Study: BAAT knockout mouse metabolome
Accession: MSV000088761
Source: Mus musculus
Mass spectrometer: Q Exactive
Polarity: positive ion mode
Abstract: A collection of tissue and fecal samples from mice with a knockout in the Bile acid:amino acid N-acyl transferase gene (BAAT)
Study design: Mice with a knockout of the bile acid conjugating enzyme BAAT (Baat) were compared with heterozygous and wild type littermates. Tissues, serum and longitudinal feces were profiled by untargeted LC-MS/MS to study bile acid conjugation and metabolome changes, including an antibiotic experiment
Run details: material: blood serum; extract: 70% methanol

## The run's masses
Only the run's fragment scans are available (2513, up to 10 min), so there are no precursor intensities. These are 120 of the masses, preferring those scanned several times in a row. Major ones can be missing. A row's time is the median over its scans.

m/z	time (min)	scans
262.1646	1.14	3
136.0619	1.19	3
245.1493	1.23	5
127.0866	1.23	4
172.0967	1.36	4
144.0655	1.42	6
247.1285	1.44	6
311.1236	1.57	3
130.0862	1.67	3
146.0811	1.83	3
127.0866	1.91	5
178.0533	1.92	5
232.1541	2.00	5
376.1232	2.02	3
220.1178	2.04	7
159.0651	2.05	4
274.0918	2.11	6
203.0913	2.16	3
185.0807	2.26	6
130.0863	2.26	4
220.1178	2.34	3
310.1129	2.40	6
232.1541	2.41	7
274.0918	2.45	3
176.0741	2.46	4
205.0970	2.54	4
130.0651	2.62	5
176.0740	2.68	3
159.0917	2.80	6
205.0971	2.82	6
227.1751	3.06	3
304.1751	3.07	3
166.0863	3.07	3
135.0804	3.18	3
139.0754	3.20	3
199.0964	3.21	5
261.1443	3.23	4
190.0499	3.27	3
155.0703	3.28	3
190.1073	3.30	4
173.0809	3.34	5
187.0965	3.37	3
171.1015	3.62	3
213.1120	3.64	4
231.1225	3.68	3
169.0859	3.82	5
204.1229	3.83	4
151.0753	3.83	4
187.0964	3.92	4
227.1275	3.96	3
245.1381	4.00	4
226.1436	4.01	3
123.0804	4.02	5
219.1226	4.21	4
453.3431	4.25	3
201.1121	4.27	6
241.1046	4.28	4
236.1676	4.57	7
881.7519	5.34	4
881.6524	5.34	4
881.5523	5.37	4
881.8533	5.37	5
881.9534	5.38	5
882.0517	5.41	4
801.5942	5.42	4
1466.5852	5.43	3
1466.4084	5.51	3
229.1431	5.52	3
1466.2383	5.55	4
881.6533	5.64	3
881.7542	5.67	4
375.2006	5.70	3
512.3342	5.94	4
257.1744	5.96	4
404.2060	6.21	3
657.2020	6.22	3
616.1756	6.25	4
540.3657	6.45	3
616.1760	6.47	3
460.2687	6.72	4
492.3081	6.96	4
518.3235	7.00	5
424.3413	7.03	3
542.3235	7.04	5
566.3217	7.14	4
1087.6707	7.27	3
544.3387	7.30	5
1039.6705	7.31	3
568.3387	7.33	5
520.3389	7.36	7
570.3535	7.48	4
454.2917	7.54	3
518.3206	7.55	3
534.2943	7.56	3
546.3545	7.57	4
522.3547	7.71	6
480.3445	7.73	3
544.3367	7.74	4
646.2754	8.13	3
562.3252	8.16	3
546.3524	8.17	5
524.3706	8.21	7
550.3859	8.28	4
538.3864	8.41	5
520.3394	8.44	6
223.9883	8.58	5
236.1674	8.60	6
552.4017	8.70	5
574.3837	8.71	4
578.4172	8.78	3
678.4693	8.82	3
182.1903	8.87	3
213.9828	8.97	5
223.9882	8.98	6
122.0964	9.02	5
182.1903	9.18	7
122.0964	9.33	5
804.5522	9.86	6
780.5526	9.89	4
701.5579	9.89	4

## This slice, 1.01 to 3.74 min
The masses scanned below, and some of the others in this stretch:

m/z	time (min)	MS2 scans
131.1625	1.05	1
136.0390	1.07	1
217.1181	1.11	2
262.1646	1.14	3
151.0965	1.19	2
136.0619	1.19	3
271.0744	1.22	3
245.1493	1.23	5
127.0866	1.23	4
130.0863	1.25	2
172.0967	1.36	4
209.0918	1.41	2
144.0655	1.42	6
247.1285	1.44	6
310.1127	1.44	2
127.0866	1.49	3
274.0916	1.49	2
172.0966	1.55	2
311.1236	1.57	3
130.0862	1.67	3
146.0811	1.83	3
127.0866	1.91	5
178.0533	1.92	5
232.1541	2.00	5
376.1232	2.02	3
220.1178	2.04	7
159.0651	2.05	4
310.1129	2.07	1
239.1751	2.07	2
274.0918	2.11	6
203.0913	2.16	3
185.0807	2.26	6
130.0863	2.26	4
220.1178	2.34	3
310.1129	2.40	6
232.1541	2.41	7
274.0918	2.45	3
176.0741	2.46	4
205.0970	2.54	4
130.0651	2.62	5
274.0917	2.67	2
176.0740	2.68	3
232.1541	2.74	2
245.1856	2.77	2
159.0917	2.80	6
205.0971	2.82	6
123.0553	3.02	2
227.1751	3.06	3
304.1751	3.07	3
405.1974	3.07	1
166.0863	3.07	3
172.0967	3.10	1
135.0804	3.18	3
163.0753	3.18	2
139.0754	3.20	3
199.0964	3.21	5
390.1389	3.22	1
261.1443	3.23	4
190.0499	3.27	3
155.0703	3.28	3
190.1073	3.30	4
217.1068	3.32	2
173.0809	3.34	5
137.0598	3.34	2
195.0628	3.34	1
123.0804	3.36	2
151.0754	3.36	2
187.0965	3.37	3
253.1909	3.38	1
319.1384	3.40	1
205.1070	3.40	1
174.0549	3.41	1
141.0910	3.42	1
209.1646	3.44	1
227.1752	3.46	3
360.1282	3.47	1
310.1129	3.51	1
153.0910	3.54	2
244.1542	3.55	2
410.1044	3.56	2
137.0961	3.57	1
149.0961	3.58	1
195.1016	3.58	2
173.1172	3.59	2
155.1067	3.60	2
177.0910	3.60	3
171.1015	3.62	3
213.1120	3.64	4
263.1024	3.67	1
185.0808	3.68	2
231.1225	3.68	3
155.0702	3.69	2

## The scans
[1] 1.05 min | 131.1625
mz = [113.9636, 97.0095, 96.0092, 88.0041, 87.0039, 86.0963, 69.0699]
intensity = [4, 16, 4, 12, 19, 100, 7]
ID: Ion formula probably C8H20N+. What was isolated is the M+1 isotope of that ion. Estimated probability 0.63.

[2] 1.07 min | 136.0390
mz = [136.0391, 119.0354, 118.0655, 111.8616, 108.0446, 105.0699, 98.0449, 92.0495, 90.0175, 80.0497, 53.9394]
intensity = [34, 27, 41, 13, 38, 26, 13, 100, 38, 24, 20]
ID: Neutral losses: CO to 108.0446, CO2 to 92.0495. The ion is C7H6NO2+.

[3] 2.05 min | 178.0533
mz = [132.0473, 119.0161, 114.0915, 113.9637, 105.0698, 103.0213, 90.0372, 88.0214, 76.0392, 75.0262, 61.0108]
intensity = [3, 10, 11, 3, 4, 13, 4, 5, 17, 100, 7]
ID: Likely formula C6H11NO3S ([M+H]+, ion C6H12NO3S+). Estimated probability 0.98. Class: Carboxylic acids and derivatives.
Ranked candidates for C6H11NO3S [M+H]+: 2-(3-methylsulfanylpropanoylamino)acetic acid, CSCCC(=O)NCC(=O)O (in silico) 0.20; not listed 0.80

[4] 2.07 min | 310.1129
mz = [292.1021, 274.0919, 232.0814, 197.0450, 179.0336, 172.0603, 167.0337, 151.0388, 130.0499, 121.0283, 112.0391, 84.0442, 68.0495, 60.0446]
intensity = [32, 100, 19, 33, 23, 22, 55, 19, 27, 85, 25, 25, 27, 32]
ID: [M+H]+ of N-acetylneuraminate (C11H19NO9); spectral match. CC(=O)NC1C(O)CC(O)(C(=O)O)OC1C(O)C(O)CO Alternative with the same formula: Aceneuramic acid (CC(=O)NC(C(O)CC(=O)C(=O)O)C(O)C(O)C(O)CO). (Organic oxygen compounds / Organooxygen compounds)

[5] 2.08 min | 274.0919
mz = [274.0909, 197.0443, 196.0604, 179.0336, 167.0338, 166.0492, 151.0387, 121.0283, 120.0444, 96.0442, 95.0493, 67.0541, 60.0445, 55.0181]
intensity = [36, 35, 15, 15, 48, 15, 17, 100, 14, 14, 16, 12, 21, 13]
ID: Elutes with scan 4, and the two masses fit one molecule, C11H19NO9, as [M+H]+ there and [M+H-2H2O]+ here. That would make the ion C11H16NO7+.

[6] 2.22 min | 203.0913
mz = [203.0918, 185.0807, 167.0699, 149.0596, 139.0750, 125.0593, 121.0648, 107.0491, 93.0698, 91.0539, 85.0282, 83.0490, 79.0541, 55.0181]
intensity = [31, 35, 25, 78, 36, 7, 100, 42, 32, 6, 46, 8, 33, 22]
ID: Ion formula probably C9H15O5+. Estimated probability 0.89.

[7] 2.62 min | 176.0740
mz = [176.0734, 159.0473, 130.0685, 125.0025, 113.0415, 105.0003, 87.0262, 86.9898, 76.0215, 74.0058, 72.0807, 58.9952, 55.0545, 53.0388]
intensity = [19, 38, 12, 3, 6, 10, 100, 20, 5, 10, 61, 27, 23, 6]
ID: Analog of S-allyl-L-cysteine (C=CCSCC(N)C(=O)O); mass difference +14.0157, +CH2. Likely C7H13NO2S, observed as [M+H]+. The formula is firmer than the structure.

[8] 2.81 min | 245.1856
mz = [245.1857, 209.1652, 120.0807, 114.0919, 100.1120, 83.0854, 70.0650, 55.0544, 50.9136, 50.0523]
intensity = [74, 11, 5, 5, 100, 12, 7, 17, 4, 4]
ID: Neutral losses: 2 H2O to 209.1652. Likely formula C12H24N2O3 ([M+H]+, ion C12H25N2O3+). Estimated probability 0.84.
Ranked candidates for C12H24N2O3 [M+H]+: 6-(6-aminohexylamino)-6-oxohexanoic acid, NCCCCCCNC(=O)CCCCC(=O)O (in silico) 0.20; not listed 0.80

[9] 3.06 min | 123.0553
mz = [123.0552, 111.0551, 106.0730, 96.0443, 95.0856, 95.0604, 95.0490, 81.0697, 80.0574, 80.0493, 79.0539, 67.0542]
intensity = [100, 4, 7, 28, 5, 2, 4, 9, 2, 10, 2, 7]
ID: Neutral losses: HCN to 96.0443, HNCO to 80.0493. [M+H]+ of C6H6N2O, probably Nicotinamide, NC(=O)c1cccnc1. Estimated probability 0.86. Class: Pyridines and derivatives.
Ranked candidates for C6H6N2O [M+H]+: Nicotinamide, NC(=O)c1cccnc1 0.86; Isonicotinamide, NC(=O)c1ccncc1 0.05; not listed 0.09

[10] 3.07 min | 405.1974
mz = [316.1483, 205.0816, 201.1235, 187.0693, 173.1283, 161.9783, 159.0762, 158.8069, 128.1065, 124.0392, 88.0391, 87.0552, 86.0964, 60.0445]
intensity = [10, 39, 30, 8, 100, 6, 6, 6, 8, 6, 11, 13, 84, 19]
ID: Likely formula C16H28N4O8 ([M+H]+, ion C16H29N4O8+). Estimated probability 0.99. Class: Polypeptides.
Ranked candidates for C16H28N4O8 [M+H]+: CC(C)CC(NC(=O)C(N)CO)C(=O)NC(CC(=O)O)C(=O)NC(C)C(=O)O (in silico) 0.17; not listed 0.83

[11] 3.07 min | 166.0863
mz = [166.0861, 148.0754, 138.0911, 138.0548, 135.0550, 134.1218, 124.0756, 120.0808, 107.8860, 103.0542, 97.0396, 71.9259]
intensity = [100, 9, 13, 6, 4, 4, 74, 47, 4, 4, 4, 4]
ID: Likely formula C9H11NO2 ([M+H]+, ion C9H12NO2+). Estimated probability 0.91.
Ranked candidates for C9H11NO2 [M+H]+: Phenylalanine, NC(Cc1ccccc1)C(=O)O 0.13; not listed 0.87

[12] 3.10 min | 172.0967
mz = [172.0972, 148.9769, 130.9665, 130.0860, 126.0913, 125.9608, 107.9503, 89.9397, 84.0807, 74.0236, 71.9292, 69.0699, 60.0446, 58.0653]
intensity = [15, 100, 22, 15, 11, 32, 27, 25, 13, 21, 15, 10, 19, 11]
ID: Neutral losses: C2H2O to 130.0860, CH2O2 to 126.0913. Ion formula probably C8H14NO3+. Some main peaks are unassigned, so the spectrum may be mixed.

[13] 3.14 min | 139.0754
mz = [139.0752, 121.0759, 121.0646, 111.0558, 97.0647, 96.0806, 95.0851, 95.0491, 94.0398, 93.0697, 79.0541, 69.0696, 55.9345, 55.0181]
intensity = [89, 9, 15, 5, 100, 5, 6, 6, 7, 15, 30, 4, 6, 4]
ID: The ion is C8H11O2+. Estimated probability 1.00.

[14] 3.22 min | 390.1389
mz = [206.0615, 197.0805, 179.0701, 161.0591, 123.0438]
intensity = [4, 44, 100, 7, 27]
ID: Likely formula C16H20O10 ([M+NH4]+, ion C16H24NO10+). Estimated probability 0.99. Class: Organooxygen compounds.

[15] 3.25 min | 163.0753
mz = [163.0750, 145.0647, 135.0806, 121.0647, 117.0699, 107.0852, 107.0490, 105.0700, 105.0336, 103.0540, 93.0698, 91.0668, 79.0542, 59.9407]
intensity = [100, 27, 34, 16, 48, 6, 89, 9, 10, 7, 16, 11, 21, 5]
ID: The ion is C10H11O2+. Estimated probability 1.00.

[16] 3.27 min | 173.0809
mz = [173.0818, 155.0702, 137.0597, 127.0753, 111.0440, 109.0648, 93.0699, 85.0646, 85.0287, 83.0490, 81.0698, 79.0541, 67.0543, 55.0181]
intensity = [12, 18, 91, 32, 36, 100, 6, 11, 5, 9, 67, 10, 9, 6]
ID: The ion is C8H13O4+. Estimated probability 1.00.

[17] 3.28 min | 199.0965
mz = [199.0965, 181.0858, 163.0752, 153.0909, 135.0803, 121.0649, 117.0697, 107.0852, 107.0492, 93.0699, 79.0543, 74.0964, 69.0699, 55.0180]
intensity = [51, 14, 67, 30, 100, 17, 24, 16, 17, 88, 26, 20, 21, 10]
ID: The ion is C10H15O4+. Estimated probability 1.00.

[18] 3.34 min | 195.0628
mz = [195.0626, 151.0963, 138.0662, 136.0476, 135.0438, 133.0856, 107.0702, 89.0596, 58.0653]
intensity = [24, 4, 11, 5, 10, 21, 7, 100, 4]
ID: The ion is C8H12NaO4+. Another ion of the same compound would help confirm this. Estimated probability 0.98.

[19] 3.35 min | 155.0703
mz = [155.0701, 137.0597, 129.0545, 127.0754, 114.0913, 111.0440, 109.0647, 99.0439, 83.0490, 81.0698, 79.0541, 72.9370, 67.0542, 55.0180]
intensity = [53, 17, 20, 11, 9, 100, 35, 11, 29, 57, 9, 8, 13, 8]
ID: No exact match. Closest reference: Monomethyl glutaric acid, COC(=O)CCCC(=O)O ([M+H-H2O]+ 129.0546), shifted by +26.0157 (+C2H2). Ion formula C8H11O3+. The scaffold is a hypothesis.

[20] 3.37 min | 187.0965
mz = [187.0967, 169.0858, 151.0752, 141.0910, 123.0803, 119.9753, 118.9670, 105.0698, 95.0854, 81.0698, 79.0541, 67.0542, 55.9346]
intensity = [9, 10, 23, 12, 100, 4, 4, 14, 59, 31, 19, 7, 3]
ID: The ion is C9H15O4+. Estimated probability 1.00.

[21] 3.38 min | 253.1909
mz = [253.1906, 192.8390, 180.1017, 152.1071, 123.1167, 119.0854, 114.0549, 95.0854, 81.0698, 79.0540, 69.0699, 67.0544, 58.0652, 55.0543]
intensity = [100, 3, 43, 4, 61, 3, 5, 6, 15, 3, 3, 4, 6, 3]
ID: Likely formula C14H24N2O2 ([M+H]+, ion C14H25N2O2+). Estimated probability 0.93.
Ranked candidates for C14H24N2O2 [M+H]+: CC1CC(=O)N(C2CC(C)(C)NC(C)(C)C2)C1=O 0.34; 1-(2,2,6,6-tetramethylpiperidin-4-yl)piperidine-2,6-dione, CC1(C)CC(N2C(=O)CCCC2=O)CC(C)(C)N1 0.15; not listed 0.51

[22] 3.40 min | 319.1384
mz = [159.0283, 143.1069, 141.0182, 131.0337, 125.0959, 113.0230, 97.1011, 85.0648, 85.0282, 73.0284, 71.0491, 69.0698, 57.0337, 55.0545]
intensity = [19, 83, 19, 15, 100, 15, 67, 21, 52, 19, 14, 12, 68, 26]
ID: The ion is C14H23O8+. Estimated probability 1.00.

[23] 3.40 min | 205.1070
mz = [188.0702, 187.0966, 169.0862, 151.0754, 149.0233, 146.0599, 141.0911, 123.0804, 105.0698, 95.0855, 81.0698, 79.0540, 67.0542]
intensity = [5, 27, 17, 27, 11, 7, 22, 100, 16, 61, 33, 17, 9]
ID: Likely formula C9H16O5 ([M+H]+, ion C9H17O5+). Estimated probability 1.00.
Ranked candidates for C9H16O5 [M+H]+: 4-hydroxynonanedioic acid, O=C(O)CCCCC(O)CCC(=O)O 0.15; 3-hydroxynonanedioic acid, O=C(O)CCCCCC(O)CC(=O)O (in silico) 0.08; 2-hydroxynonanedioic acid, O=C(O)CCCCCCC(O)C(=O)O 0.07; not listed 0.70

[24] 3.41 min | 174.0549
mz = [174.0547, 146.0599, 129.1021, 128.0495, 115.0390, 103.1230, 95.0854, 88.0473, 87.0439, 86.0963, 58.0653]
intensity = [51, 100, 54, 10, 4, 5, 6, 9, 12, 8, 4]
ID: Likely formula C10H7NO2 ([M+H]+, ion C10H8NO2+). Estimated probability 0.96.
Ranked candidates for C10H7NO2 [M+H]+: N-Phenylmaleimide, O=C1C=CC(=O)N1c1ccccc1 0.06; 2-quinolinecarboxylic acid, O=C(O)c1ccc2ccccc2n1 0.05; not listed 0.89

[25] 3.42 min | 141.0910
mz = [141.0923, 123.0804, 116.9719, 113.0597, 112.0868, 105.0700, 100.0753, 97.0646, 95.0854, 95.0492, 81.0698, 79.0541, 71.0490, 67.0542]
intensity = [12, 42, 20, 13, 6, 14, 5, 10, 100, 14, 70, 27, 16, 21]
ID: The ion is C8H13O2+. Possibly formed in the source. Estimated probability 1.00.

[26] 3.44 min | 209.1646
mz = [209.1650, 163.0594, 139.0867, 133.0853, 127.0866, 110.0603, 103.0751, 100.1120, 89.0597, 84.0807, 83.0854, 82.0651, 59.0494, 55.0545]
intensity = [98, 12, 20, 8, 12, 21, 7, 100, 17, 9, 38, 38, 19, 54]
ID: The ion is C12H21N2O+. Estimated probability 1.00.

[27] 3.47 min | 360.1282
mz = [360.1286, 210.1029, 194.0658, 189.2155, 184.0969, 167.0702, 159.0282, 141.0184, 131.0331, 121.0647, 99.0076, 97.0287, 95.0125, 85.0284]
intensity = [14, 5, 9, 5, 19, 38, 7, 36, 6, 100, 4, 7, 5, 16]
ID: The ion is C15H22NO9+. Estimated probability 1.00. Class: Organooxygen compounds.

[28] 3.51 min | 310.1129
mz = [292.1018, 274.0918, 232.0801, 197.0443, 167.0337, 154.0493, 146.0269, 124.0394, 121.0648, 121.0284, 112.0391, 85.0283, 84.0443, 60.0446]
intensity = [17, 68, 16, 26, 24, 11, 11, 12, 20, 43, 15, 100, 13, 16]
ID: Neutral losses: H2O to 292.1018, 2 H2O to 274.0918. Tentatively N-acetylneuraminate, CC(=O)NC1C(O)CC(O)(C(=O)O)OC1C(O)C(O)CO (C11H19NO9, [M+H]+). Estimated probability 0.50. Class: Organooxygen compounds.
Ranked candidates for C11H19NO9 [M+H]+: N-acetylneuraminate, CC(=O)NC1C(O)CC(O)(C(=O)O)OC1C(O)C(O)CO 0.50; Aceneuramic acid, CC(=O)NC(C(O)CC(=O)C(=O)O)C(O)C(O)C(O)CO 0.06; not listed 0.44

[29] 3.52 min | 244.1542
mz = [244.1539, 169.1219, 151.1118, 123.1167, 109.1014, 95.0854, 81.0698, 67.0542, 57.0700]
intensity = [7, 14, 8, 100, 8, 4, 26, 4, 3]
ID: The ion is C12H22NO4+. Estimated probability 0.99. Class: Carboxylic acids and derivatives.

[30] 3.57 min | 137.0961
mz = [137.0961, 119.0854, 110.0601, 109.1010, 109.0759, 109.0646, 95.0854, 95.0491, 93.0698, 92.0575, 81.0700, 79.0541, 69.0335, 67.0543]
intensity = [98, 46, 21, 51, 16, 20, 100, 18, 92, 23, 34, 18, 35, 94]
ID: The ion is C9H13O+. Estimated probability 1.00.

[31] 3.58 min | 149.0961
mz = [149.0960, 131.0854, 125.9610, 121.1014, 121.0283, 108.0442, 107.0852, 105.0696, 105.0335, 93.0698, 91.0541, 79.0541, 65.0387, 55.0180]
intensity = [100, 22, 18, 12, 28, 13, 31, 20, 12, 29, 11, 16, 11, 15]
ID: The ion is C10H13O+. Estimated probability 1.00.

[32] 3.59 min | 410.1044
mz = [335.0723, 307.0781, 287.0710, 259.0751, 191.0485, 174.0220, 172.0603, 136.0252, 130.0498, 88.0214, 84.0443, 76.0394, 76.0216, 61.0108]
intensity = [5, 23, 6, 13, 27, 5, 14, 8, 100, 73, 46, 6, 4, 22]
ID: Likely formula C14H23N3O7S2 ([M+H]+, ion C14H24N3O7S2+). Estimated probability 0.99. Class: Carboxylic acids and derivatives.
Ranked candidates for C14H23N3O7S2 [M+H]+: CSCSCC(NC(=O)CCC(NC(C)=O)C(=O)O)C(=O)NCC(=O)O (in silico) 0.21; CSCSCC(NC(=O)C(CCC(=O)O)NC(C)=O)C(=O)NCC(=O)O 0.08; not listed 0.71

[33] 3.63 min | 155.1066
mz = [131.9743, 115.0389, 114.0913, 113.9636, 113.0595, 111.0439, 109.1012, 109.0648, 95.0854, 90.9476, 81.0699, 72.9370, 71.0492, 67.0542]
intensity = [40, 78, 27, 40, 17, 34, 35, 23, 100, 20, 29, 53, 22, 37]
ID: The ion is C9H15O2+. Estimated probability 1.00.
Ranked candidates for C9H14O2 [M+H]+: Octahydrocoumarin, trans-(-)-, O=C1CCC2CCCCC2O1 0.11; 5-pentyl-3H-furan-2-one, CCCCCC1=CCC(=O)O1 0.09; 3-butyl-5-methylideneoxolan-2-one, C=C1CC(CCCC)C(=O)O1 0.04; not listed 0.76

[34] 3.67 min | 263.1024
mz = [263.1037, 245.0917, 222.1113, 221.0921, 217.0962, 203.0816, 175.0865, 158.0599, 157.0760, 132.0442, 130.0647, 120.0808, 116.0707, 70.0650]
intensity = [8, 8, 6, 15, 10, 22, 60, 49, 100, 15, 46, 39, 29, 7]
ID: Likely formula C13H14N2O4 ([M+H]+, ion C13H15N2O4+). Estimated probability 0.98. Class: Indoles and derivatives.
Ranked candidates for C13H14N2O4 [M+H]+: CC(=O)N1C(C(=O)O)CC2(O)c3ccccc3NC12 0.40; 2-acetamido-3-(2-oxo-1,3-dihydroindol-3-yl)propanoic acid, CC(=O)NC(CC1C(=O)Nc2ccccc21)C(=O)O 0.16; not listed 0.44

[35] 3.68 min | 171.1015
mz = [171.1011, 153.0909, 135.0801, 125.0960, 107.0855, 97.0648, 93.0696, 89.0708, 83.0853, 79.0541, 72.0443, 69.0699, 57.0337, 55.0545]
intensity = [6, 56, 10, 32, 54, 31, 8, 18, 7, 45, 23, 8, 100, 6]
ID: The ion is C9H15O3+. Estimated probability 1.00.

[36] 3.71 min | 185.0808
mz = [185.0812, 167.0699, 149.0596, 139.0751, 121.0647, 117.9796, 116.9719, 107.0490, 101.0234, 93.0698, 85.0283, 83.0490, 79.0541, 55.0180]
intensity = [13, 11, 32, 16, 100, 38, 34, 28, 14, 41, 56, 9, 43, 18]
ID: The ion is C9H13O4+. Estimated probability 0.98.

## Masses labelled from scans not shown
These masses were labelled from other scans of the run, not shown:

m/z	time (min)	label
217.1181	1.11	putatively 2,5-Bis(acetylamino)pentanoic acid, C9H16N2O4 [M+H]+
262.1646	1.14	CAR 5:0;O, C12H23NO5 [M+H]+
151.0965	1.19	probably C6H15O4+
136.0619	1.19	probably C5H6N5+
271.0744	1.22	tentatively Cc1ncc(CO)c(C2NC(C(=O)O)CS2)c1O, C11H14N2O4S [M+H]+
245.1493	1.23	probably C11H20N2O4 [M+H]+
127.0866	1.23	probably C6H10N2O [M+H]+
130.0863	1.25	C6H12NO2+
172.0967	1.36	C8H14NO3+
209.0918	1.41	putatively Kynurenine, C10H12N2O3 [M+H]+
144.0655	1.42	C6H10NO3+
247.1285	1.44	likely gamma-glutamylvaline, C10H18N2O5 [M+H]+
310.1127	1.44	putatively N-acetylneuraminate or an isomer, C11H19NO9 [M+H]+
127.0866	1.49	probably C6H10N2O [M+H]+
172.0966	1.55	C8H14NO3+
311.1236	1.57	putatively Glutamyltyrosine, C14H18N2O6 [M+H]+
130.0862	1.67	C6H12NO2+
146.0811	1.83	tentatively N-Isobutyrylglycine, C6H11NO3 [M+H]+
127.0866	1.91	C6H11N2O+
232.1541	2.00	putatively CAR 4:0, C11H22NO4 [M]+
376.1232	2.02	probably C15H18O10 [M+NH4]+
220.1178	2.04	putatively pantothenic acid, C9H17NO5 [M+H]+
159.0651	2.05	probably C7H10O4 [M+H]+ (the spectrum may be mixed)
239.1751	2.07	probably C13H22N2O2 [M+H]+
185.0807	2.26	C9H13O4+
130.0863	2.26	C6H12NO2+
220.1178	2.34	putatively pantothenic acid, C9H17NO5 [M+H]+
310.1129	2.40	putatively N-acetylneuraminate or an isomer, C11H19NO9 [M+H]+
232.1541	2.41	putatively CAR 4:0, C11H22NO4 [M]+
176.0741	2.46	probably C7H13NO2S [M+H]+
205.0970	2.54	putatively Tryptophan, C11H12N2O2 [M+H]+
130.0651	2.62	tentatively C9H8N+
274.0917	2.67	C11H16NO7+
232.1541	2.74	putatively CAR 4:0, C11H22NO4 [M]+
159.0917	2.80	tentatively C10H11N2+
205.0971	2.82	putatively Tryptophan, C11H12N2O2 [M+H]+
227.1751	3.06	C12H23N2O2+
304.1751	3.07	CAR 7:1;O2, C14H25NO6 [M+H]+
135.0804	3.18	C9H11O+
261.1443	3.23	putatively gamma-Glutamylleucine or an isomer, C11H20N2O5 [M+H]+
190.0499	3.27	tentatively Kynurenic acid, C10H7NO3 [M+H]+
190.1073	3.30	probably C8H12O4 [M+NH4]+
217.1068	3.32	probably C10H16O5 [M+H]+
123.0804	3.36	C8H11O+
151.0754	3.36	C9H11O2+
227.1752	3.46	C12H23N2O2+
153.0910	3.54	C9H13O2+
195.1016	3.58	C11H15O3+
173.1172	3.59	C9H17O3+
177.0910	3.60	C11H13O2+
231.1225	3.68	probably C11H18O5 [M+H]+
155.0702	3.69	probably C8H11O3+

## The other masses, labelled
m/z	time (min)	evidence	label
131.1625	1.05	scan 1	perhaps an isotope peak of C8H20N+
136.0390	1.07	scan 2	probably C7H6NO2+
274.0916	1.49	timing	probably [M+H-2H2O]+ of the molecule that gives 310.1127 (putatively N-acetylneuraminate or an isomer)
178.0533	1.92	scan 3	probably C6H11NO3S [M+H]+
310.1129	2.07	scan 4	putatively N-acetylneuraminate or an isomer, C11H19NO9 [M+H]+
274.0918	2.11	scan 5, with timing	probably [M+H-2H2O]+ of the molecule that gives 310.1129 (putatively N-acetylneuraminate or an isomer)
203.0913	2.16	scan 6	tentatively C9H15O5+
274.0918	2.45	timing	probably [M+H-2H2O]+ of the molecule that gives 310.1129 (putatively N-acetylneuraminate or an isomer)
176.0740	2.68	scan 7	probably C7H13NO2S [M+H]+
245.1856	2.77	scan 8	probably C12H24N2O3 [M+H]+
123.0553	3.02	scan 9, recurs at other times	likely Nicotinamide, C6H6N2O [M+H]+ (perhaps background, or a peak's tail)
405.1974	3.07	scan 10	probably C16H28N4O8 [M+H]+
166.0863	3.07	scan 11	probably C9H11NO2 [M+H]+
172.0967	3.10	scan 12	tentatively C8H14NO3+ (the spectrum may be mixed)
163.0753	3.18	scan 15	C10H11O2+
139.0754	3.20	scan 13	C8H11O2+
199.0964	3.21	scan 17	C10H15O4+
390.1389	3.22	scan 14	probably C16H20O10 [M+NH4]+
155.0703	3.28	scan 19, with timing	probably [M+H-H2O]+ of the molecule that gives 190.1073 (C8H12O4)
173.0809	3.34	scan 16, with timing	probably [M+H]+ of the molecule that gives 190.1073 (C8H12O4)
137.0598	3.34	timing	probably [M+H-2H2O]+ of the molecule that gives 190.1073 (C8H12O4)
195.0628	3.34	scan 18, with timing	probably [M+Na]+ of the molecule that gives 190.1073 (C8H12O4)
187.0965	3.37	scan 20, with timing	probably [M+H-H2O]+ of the molecule that gives 205.1070 (C9H16O5)
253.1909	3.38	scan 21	probably C14H24N2O2 [M+H]+
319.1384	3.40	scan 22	C14H23O8+
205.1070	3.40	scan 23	probably C9H16O5 [M+H]+
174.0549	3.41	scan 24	probably C10H7NO2 [M+H]+
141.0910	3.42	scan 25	C8H13O2+
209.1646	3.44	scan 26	C12H21N2O+
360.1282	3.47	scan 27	C15H22NO9+
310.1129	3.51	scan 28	tentatively N-acetylneuraminate, C11H19NO9 [M+H]+
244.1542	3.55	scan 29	C12H22NO4+
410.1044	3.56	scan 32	probably C14H23N3O7S2 [M+H]+
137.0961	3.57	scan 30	C9H13O+
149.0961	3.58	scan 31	C10H13O+
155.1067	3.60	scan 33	C9H15O2+
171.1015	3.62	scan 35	C9H15O3+
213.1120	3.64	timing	probably [M+H-H2O]+ of the molecule that gives 231.1225 (C11H18O5)
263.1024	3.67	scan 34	probably C13H14N2O4 [M+H]+
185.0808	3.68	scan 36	C9H13O4+

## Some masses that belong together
- At 1.44 min, 2 masses probably come from one molecule, putatively N-acetylneuraminate or an isomer (C11H19NO9): 310.1127 [M+H]+ and 274.0916 [M+H-2H2O]+.
- At 2.07 min, 2 masses probably come from one molecule, putatively N-acetylneuraminate or an isomer (C11H19NO9): 310.1129 [M+H]+ and 274.0918 [M+H-2H2O]+.
- At 2.40 min, 2 masses probably come from one molecule, putatively N-acetylneuraminate or an isomer (C11H19NO9): 310.1129 [M+H]+ and 274.0918 [M+H-2H2O]+.
- At 3.30 min, 5 masses probably come from one molecule, C8H12O4: 190.1073 [M+NH4]+, 173.0809 [M+H]+, 195.0628 [M+Na]+, 155.0703 [M+H-H2O]+ and 137.0598 [M+H-2H2O]+.
- At 3.40 min, 2 masses probably come from one molecule, C9H16O5: 205.1070 [M+H]+ and 187.0965 [M+H-H2O]+.
- At 3.68 min, 2 masses probably come from one molecule, C11H18O5: 231.1225 [M+H]+ and 213.1120 [M+H-H2O]+.